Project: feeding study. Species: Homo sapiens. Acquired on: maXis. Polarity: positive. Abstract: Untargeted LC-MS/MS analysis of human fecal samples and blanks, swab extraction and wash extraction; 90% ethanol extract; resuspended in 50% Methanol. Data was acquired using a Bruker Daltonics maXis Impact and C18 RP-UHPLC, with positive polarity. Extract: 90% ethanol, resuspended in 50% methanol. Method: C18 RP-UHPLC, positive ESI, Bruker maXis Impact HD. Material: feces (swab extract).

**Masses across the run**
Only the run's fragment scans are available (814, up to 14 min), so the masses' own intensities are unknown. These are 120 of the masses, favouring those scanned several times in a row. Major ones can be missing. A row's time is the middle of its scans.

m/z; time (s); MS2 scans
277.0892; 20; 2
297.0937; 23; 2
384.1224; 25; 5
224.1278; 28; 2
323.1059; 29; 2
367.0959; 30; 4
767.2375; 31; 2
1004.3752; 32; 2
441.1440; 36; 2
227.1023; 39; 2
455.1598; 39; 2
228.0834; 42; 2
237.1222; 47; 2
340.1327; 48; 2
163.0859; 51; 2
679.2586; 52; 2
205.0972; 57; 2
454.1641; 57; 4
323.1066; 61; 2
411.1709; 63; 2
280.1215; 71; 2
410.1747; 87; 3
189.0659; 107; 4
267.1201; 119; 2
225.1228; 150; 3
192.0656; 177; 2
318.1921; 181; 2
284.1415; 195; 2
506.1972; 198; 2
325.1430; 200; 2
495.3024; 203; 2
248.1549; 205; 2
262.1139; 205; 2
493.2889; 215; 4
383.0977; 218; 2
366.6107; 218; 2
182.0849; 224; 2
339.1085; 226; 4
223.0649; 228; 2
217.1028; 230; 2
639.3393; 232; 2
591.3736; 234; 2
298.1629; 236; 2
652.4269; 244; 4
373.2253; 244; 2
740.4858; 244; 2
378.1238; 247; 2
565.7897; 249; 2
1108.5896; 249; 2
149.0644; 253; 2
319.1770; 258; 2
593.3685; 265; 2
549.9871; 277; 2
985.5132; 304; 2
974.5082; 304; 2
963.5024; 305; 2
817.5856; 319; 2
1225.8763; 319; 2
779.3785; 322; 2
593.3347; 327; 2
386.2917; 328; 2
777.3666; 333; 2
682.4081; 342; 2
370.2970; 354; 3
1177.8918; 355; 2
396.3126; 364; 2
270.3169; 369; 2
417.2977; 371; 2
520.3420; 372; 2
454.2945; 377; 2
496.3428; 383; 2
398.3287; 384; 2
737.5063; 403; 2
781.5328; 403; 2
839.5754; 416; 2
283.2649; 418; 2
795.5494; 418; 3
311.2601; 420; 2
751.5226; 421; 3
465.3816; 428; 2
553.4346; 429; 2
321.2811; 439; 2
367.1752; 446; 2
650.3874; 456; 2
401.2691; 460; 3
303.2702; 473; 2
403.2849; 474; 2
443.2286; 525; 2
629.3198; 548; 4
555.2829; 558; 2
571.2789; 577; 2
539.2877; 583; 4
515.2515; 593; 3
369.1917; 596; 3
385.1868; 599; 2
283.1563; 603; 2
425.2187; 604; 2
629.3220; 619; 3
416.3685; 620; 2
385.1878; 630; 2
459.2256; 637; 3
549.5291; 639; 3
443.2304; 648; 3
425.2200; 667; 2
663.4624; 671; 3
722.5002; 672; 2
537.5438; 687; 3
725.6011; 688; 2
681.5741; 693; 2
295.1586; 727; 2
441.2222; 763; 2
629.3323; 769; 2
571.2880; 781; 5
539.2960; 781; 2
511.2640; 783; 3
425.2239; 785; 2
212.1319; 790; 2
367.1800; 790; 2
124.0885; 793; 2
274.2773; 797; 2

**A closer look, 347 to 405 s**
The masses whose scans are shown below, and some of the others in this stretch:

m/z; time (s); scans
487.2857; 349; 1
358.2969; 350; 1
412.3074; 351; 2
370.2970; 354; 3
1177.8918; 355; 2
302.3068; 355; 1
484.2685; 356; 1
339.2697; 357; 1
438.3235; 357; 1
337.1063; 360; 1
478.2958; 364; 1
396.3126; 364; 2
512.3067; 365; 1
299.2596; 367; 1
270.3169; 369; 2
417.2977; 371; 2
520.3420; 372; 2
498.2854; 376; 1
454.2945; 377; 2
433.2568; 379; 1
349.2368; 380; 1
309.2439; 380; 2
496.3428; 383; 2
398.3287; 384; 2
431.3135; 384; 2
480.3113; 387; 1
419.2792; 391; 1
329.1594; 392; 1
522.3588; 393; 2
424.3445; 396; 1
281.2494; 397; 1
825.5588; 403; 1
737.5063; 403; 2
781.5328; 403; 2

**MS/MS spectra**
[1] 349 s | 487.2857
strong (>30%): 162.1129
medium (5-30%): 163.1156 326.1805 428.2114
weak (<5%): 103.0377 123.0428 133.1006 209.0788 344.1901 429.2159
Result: Tentative formulas, best first: C24H43N2O6S+ 0.19. Neutral losses: C3H9N to 428.2114.

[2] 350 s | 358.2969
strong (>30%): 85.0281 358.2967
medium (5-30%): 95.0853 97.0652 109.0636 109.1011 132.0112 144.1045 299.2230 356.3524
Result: Tentative formulas, best first: C20H40NO4+ 0.55. Assuming C20H40NO4+: assigned product ions: 299.2230 C17H31O4+, 109.1011 C8H13+, 109.0636 C7H9O+, 97.0652 C6H9O+, 95.0853 C7H11+, 85.0281 C4H5O2+. Neutral losses: C3H9N to 299.2230.

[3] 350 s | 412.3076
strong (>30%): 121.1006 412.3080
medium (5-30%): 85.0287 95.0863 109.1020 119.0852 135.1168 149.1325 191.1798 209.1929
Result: Lipid: CAR 16:2;O (C23H41NO5, [M+H]+). Only the carbons, unsaturation and extra oxygens of the chain are known.
Peak assignments:
- 412.3080 C23H42NO5+ (precursor)
- 191.1798 C14H23+
- 149.1325 C11H17+
- 135.1168 C10H15+
- 121.1006 C9H13+
- 119.0852 C9H11+
- 109.1020 C8H13+
- 95.0863 C7H11+
- 85.0287 C4H5O2+

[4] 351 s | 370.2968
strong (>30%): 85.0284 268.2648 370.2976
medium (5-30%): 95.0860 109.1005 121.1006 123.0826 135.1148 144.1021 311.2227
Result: [M+H]+ of CAR 14:1, C21H39NO4 (rule-based lipid annotation). Double-bond position and branching are not determined.
Peak assignments:
- 370.2976 C21H40NO4+ (precursor)
- 311.2227 C18H31O4+ loss of C3H9N
- 268.2648 C17H34NO+
- 144.1021 C7H14NO2+
- 121.1006 C9H13+
- 109.1005 C8H13+
- 95.0860 C7H11+
- 85.0284 C4H5O2+

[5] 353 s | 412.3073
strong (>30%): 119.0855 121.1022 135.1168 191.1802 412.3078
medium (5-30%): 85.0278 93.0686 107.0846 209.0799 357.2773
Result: Level 3: CAR 16:2;O | C23H41NO5 | [M+H]+. The places of the oxygens and of any double bond are not determined.
Peak assignments:
- 412.3078 C23H42NO5+ (precursor)
- 209.0799 C11H13O4+
- 191.1802 C14H23+
- 135.1168 C10H15+
- 121.1022 C9H13+
- 119.0855 C9H11+
- 107.0846 C8H11+
- 85.0278 C4H5O2+

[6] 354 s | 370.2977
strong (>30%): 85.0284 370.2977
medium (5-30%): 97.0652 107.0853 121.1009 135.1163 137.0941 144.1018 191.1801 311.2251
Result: acylcarnitine; CAR 14:1; C21H39NO4; [M+H]+. Double-bond position and branching are not determined.
Peak assignments:
- 370.2977 C21H40NO4+ (precursor)
- 191.1801 C14H23+
- 144.1018 C7H14NO2+
- 135.1163 C10H15+
- 121.1009 C9H13+
- 107.0853 C8H11+
- 97.0652 C6H9O+
- 85.0284 C4H5O2+

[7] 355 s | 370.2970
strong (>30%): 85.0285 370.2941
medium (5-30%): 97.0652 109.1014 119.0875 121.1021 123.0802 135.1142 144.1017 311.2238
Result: [M+H]+ of CAR 14:1, C21H39NO4 (rule-based lipid annotation). The chain is known only by its carbons and double bonds.
Peak assignments:
- 370.2941 C21H40NO4+ (precursor)
- 311.2238 C18H31O4+ loss of C3H9N
- 144.1017 C7H14NO2+
- 121.1021 C9H13+
- 109.1014 C8H13+
- 97.0652 C6H9O+
- 85.0285 C4H5O2+

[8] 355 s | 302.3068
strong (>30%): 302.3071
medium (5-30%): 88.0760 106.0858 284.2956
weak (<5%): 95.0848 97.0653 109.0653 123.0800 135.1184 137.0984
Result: Ion formula C18H40NO2+; adduct and structure open. Estimated probability 0.99.
Peak assignments:
- 302.3071 C18H40NO2+ (precursor)
- 284.2956 C18H38NO+ loss of H2O
- 97.0653 C6H9O+
- 95.0848 C7H11+

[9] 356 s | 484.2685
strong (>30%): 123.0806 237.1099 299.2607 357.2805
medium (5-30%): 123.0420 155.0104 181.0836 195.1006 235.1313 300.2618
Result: No confident match or formula.

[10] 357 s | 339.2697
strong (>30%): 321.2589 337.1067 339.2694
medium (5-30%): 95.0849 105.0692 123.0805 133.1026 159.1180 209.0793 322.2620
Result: Best ion formula, uncertain: C24H35O+. Estimated probability 0.54.
Peak assignments:
- 339.2694 C24H35O+ (precursor)
- 321.2589 C24H33+ loss of H2O
- 159.1180 C12H15+
- 133.1026 C10H13+
- 105.0692 C8H9+
- 95.0849 C7H11+

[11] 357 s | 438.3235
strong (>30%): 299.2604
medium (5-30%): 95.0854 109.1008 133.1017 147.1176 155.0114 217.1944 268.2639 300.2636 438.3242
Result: Best ion formula, uncertain: C25H44NO5+. Estimated probability 0.63.
Peak assignments:
- 438.3242 C25H44NO5+ (precursor)
- 268.2639 C17H34NO+
- 217.1944 C16H25+
- 147.1176 C11H15+
- 133.1017 C10H13+
- 109.1008 C8H13+
- 95.0854 C7H11+

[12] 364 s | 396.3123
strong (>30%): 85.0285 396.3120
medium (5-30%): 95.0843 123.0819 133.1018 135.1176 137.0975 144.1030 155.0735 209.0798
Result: Best ion formula, uncertain: C23H42NO4+. Estimated probability 0.80.
Peak assignments:
- 396.3120 C23H42NO4+ (precursor)
- 209.0798 C11H13O4+
- 144.1030 C7H14NO2+
- 137.0975 C9H13O+
- 135.1176 C10H15+
- 133.1018 C10H13+
- 95.0843 C7H11+
- 85.0285 C4H5O2+

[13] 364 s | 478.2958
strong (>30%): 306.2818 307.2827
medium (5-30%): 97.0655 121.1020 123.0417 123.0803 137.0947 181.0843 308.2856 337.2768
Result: [M+H]+ of C23H44NO7P; a weak lead is GP-NAE 18:2, CCCCCC=CCC=CCCCCCCCC(=O)NCCOP(=O)(O)OCC(O)CO or something close to it. Estimated probability 0.50.
Peak assignments:
- 337.2768 C21H37O3+
- 306.2818 C20H36NO+
- 121.1020 C9H13+
- 97.0655 C6H9O+
Structure candidates, most likely first:
- GP-NAE 18:2, CCCCCC=CCC=CCCCCCCCC(=O)NCCOP(=O)(O)OCC(O)CO as [M+H]+ (0.40)
- CCCCCC=CCC=CCCCCCCCC(=O)C(CN)OP(=O)(O)OCC(O)CO as [M+H]+ (0.10)
- CCC=CCC=CCC=CCCCCCCCC(=O)OCC(O)COP(=O)(O)OCC as [M+NH4]+ (0.07)
- not listed (0.43)

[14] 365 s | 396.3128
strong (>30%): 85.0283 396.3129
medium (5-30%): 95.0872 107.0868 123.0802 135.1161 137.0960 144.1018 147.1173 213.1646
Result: Ion formula C23H42NO4+; adduct and structure open. Estimated probability 0.99.
Peak assignments:
- 396.3129 C23H42NO4+ (precursor)
- 213.1646 C16H21+
- 147.1173 C11H15+
- 144.1018 C7H14NO2+
- 137.0960 C9H13O+
- 135.1161 C10H15+
- 107.0868 C8H11+
- 85.0283 C4H5O2+

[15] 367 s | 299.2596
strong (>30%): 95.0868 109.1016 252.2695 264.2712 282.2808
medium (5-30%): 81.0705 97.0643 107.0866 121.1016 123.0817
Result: By mass alone: 109.1016 C8H13+, 95.0868 C7H11+, 81.0705 C6H9+.

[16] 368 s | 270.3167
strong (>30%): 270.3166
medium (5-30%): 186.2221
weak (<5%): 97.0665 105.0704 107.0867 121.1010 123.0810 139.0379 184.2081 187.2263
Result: Ion formula C18H40N+; adduct and structure open. May be an in-source fragment. Estimated probability 0.98.
Peak assignments:
- 270.3166 C18H40N+ (precursor)
- 186.2221 C12H28N+ loss of C6H12

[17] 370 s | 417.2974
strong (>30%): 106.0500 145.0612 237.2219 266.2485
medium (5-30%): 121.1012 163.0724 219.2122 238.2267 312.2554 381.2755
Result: Likely formula C21H40N2O6 ([M+H]+, ion C21H41N2O6+). Estimated probability 0.94.
Peak assignments:
- 381.2755 C21H37N2O4+ loss of 2 H2O
- 312.2554 C18H34NO3+
- 266.2485 C17H32NO+
- 237.2219 C16H29O+
- 219.2122 C16H27+
- 163.0724 C5H11N2O4+
- 145.0612 C5H9N2O3+
- 121.1012 C9H13+
- 106.0500 C3H8NO3+
Structure candidates for C21H40N2O6 [M+H]+, most likely first:
- CCCCCCCCCCCCCC(O)CC(=O)NCC(=O)NC(CO)C(=O)O (in silico) (0.18)
- CC(C)CCCCCCCCCCC(O)CC(=O)NCC(=O)NC(CO)C(=O)O (in silico) (0.04)
- not listed (0.78)

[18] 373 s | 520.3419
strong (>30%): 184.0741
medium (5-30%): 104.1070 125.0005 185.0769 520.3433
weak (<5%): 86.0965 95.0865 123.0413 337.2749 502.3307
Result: Lipid: LPC 18:2 (C26H50NO7P, [M+H]+). Double-bond position and branching are not determined.
Peak assignments:
- 520.3433 C26H51NO7P+ (precursor)
- 502.3307 C26H49NO6P+ loss of H2O
- 184.0741 C5H15NO4P+
- 125.0005 C2H6O4P+
- 104.1070 C5H14NO+

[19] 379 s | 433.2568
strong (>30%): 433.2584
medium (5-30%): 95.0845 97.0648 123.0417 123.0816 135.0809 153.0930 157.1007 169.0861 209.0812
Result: No confident match or formula.

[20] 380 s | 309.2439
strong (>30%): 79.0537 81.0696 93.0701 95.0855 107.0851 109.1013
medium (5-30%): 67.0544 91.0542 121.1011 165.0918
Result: Best ion formula, uncertain: C19H33O3+. Estimated probability 0.80.
Peak assignments:
- 165.0918 C10H13O2+
- 121.1011 C9H13+
- 109.1013 C8H13+
- 107.0851 C8H11+
- 95.0855 C7H11+
- 93.0701 C7H9+
- 91.0542 C7H7+
- 81.0696 C6H9+
- 79.0537 C6H7+
- 67.0544 C5H7+

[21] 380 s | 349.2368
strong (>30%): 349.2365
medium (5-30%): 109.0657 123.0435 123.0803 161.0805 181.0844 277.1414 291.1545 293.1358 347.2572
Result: Tentatively 7'-Carboxy-alpha-chromanol, Cc1c(C)c2c(c(C)c1O)CCC(C)(CCCC(C)CCC(=O)O)O2 (C21H32O4, [M+H]+). A better scan would help confirm this. Estimated probability 0.58.
Peak assignments:
- 349.2365 C21H33O4+ (precursor)
- 277.1414 C16H21O4+ loss of C5H12
- 161.0805 C7H13O4+
- 123.0435 C7H7O2+
- 109.0657 C7H9O+
Structure candidates for C21H32O4 [M+H]+, most likely first:
- 7'-Carboxy-alpha-chromanol, Cc1c(C)c2c(c(C)c1O)CCC(C)(CCCC(C)CCC(=O)O)O2 (0.58)
- not listed (0.42)

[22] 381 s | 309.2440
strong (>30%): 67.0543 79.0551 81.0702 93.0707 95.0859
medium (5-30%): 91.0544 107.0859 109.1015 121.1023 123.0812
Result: Level 3: related to FA 18:2, with +CO (+27.9949 Da). That gives C19H32O3 ([M+H]+). The scaffold is a hypothesis.
Peak assignments:
- 121.1023 C9H13+
- 109.1015 C8H13+
- 107.0859 C8H11+
- 95.0859 C7H11+
- 93.0707 C7H9+
- 91.0544 C7H7+
- 81.0702 C6H9+
- 79.0551 C6H7+
- 67.0543 C5H7+

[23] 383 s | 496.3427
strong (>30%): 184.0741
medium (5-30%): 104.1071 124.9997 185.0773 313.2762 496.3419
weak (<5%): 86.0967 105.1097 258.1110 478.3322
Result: lysophosphatidylcholine; LPC 16:0; C24H50NO7P; [M+H]+. Branching and the place of the chain on the backbone are not determined.
Peak assignments:
- 496.3419 C24H51NO7P+ (precursor)
- 478.3322 C24H49NO6P+ loss of H2O
- 184.0741 C5H15NO4P+
- 124.9997 C2H6O4P+
- 104.1071 C5H14NO+
- 86.0967 C5H12N+

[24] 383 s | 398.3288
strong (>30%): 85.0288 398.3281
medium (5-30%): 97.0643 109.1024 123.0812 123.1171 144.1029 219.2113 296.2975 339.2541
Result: CAR 16:1, C23H43NO4, [M+H]+; acylcarnitine by its class-specific fragments. Double-bond position and branching are not determined.
Peak assignments:
- 398.3281 C23H44NO4+ (precursor)
- 339.2541 C20H35O4+ loss of C3H9N
- 296.2975 C19H38NO+
- 219.2113 C16H27+
- 144.1029 C7H14NO2+
- 123.1171 C9H15+
- 109.1024 C8H13+
- 97.0643 C6H9O+
- 85.0288 C4H5O2+

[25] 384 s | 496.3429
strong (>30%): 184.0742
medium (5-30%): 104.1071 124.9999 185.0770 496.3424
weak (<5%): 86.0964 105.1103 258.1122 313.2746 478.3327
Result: Fragments are those of a lysophosphatidylcholine. Mass fits LPC 16:0, C24H50NO7P, as [M+H]+. The spectrum gives chain length, not branching or attachment site.
Peak assignments:
- 496.3424 C24H51NO7P+ (precursor)
- 313.2746 C19H37O3+
- 184.0742 C5H15NO4P+
- 124.9999 C2H6O4P+
- 104.1071 C5H14NO+
- 86.0964 C5H12N+

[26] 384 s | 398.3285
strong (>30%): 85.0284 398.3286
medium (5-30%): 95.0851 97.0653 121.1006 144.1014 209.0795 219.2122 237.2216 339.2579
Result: Likely formula C23H44NO4 ([M]+, ion C23H44NO4+). Estimated probability 0.84.
Peak assignments:
- 398.3286 C23H44NO4+ (precursor)
- 237.2216 C16H29O+
- 219.2122 C16H27+
- 144.1014 C7H14NO2+
- 121.1006 C9H13+
- 97.0653 C6H9O+
- 95.0851 C7H11+
- 85.0284 C4H5O2+

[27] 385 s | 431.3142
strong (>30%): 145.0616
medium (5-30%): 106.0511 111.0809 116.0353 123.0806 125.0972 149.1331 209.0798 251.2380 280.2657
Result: Tentative formulas, best first: C22H43N2O6+ 0.21. By mass alone: 149.1331 C11H17+, 125.0972 C8H13O+.

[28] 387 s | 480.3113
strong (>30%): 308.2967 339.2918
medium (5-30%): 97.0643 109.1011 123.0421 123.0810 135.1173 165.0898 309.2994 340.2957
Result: lysophosphatidylethanolamine; LPE 18:1; C23H46NO7P; [M+H]+.
Peak assignments:
- 339.2918 C21H39O3+
- 308.2967 C20H38NO+
- 165.0898 C10H13O2+
- 135.1173 C10H15+
- 109.1011 C8H13+
- 97.0643 C6H9O+

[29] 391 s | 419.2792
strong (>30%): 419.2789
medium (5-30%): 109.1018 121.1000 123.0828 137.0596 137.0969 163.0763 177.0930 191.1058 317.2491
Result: By mass alone: 109.1018 C8H13+.

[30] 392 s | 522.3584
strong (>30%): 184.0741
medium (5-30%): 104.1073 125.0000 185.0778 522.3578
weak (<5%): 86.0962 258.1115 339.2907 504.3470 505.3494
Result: Level 3: LPC 18:1 | C26H52NO7P | [M+H]+. The chain is known only by its carbons and double bonds.
Peak assignments:
- 522.3578 C26H53NO7P+ (precursor)
- 504.3470 C26H51NO6P+ loss of H2O
- 184.0741 C5H15NO4P+
- 125.0000 C2H6O4P+
- 104.1073 C5H14NO+
- 86.0962 C5H12N+

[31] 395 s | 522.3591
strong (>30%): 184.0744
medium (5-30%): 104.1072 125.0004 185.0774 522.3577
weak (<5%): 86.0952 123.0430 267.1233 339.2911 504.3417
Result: Lipid: LPC 18:1 (C26H52NO7P, [M+H]+). The chain is known only by its carbons and double bonds.
Peak assignments:
- 522.3577 C26H53NO7P+ (precursor)
- 504.3417 C26H51NO6P+ loss of H2O
- 125.0004 C2H6O4P+
- 104.1072 C5H14NO+

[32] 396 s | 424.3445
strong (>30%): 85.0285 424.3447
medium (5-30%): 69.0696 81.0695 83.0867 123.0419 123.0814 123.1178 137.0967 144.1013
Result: Ion formula C25H46NO4+; adduct and structure open. Estimated probability 0.98.
Peak assignments:
- 424.3447 C25H46NO4+ (precursor)
- 144.1013 C7H14NO2+
- 137.0967 C9H13O+
- 123.1178 C9H15+
- 85.0285 C4H5O2+
- 83.0867 C6H11+
- 81.0695 C6H9+
- 69.0696 C5H9+

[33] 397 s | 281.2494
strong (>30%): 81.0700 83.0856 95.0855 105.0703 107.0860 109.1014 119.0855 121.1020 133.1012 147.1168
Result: Ion formula C18H33O2+; adduct and structure open. Estimated probability 1.00.
Peak assignments:
- 147.1168 C11H15+
- 133.1012 C10H13+
- 121.1020 C9H13+
- 119.0855 C9H11+
- 109.1014 C8H13+
- 107.0860 C8H11+
- 105.0703 C8H9+
- 95.0855 C7H11+
- 83.0856 C6H11+
- 81.0700 C6H9+

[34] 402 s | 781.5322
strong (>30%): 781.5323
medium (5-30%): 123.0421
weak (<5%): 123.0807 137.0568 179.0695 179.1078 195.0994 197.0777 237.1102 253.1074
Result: No confident match or formula.

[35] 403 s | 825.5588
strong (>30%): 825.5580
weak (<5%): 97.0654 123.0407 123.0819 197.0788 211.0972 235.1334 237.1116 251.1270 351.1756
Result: Not annotated.

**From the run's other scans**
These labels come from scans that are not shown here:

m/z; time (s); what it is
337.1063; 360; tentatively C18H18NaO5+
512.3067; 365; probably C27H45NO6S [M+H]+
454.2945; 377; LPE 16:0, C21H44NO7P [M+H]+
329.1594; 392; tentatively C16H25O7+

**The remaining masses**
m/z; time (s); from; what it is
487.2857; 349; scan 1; unknown
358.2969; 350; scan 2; unknown
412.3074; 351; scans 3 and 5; CAR 16:2;O, C23H41NO5 [M+H]+
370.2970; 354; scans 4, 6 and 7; CAR 14:1, C21H39NO4 [M+H]+
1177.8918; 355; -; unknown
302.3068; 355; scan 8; C18H40NO2+
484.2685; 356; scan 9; unknown
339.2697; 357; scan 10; tentatively C24H35O+
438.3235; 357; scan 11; tentatively C25H44NO5+
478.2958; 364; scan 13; tentatively GP-NAE 18:2 or an isomer, C23H44NO7P [M+H]+
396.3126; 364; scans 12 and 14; tentatively C23H42NO4+
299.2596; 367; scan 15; unknown
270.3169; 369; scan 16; C18H40N+
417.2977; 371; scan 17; probably C21H40N2O6 [M+H]+
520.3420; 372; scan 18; LPC 18:2, C26H50NO7P [M+H]+
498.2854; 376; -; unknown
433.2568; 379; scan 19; unknown
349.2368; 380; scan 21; tentatively 7'-Carboxy-alpha-chromanol, C21H32O4 [M+H]+
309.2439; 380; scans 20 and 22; probably C19H32O3 [M+H]+
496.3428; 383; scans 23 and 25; LPC 16:0, C24H50NO7P [M+H]+
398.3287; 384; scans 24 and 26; CAR 16:1, C23H43NO4 [M+H]+
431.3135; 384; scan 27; unknown
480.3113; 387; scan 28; LPE 18:1, C23H46NO7P [M+H]+
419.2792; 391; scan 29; unknown
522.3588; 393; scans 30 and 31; LPC 18:1, C26H52NO7P [M+H]+
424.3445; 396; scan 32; C25H46NO4+
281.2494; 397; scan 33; C18H33O2+
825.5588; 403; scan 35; unknown
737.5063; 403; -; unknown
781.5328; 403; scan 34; unknown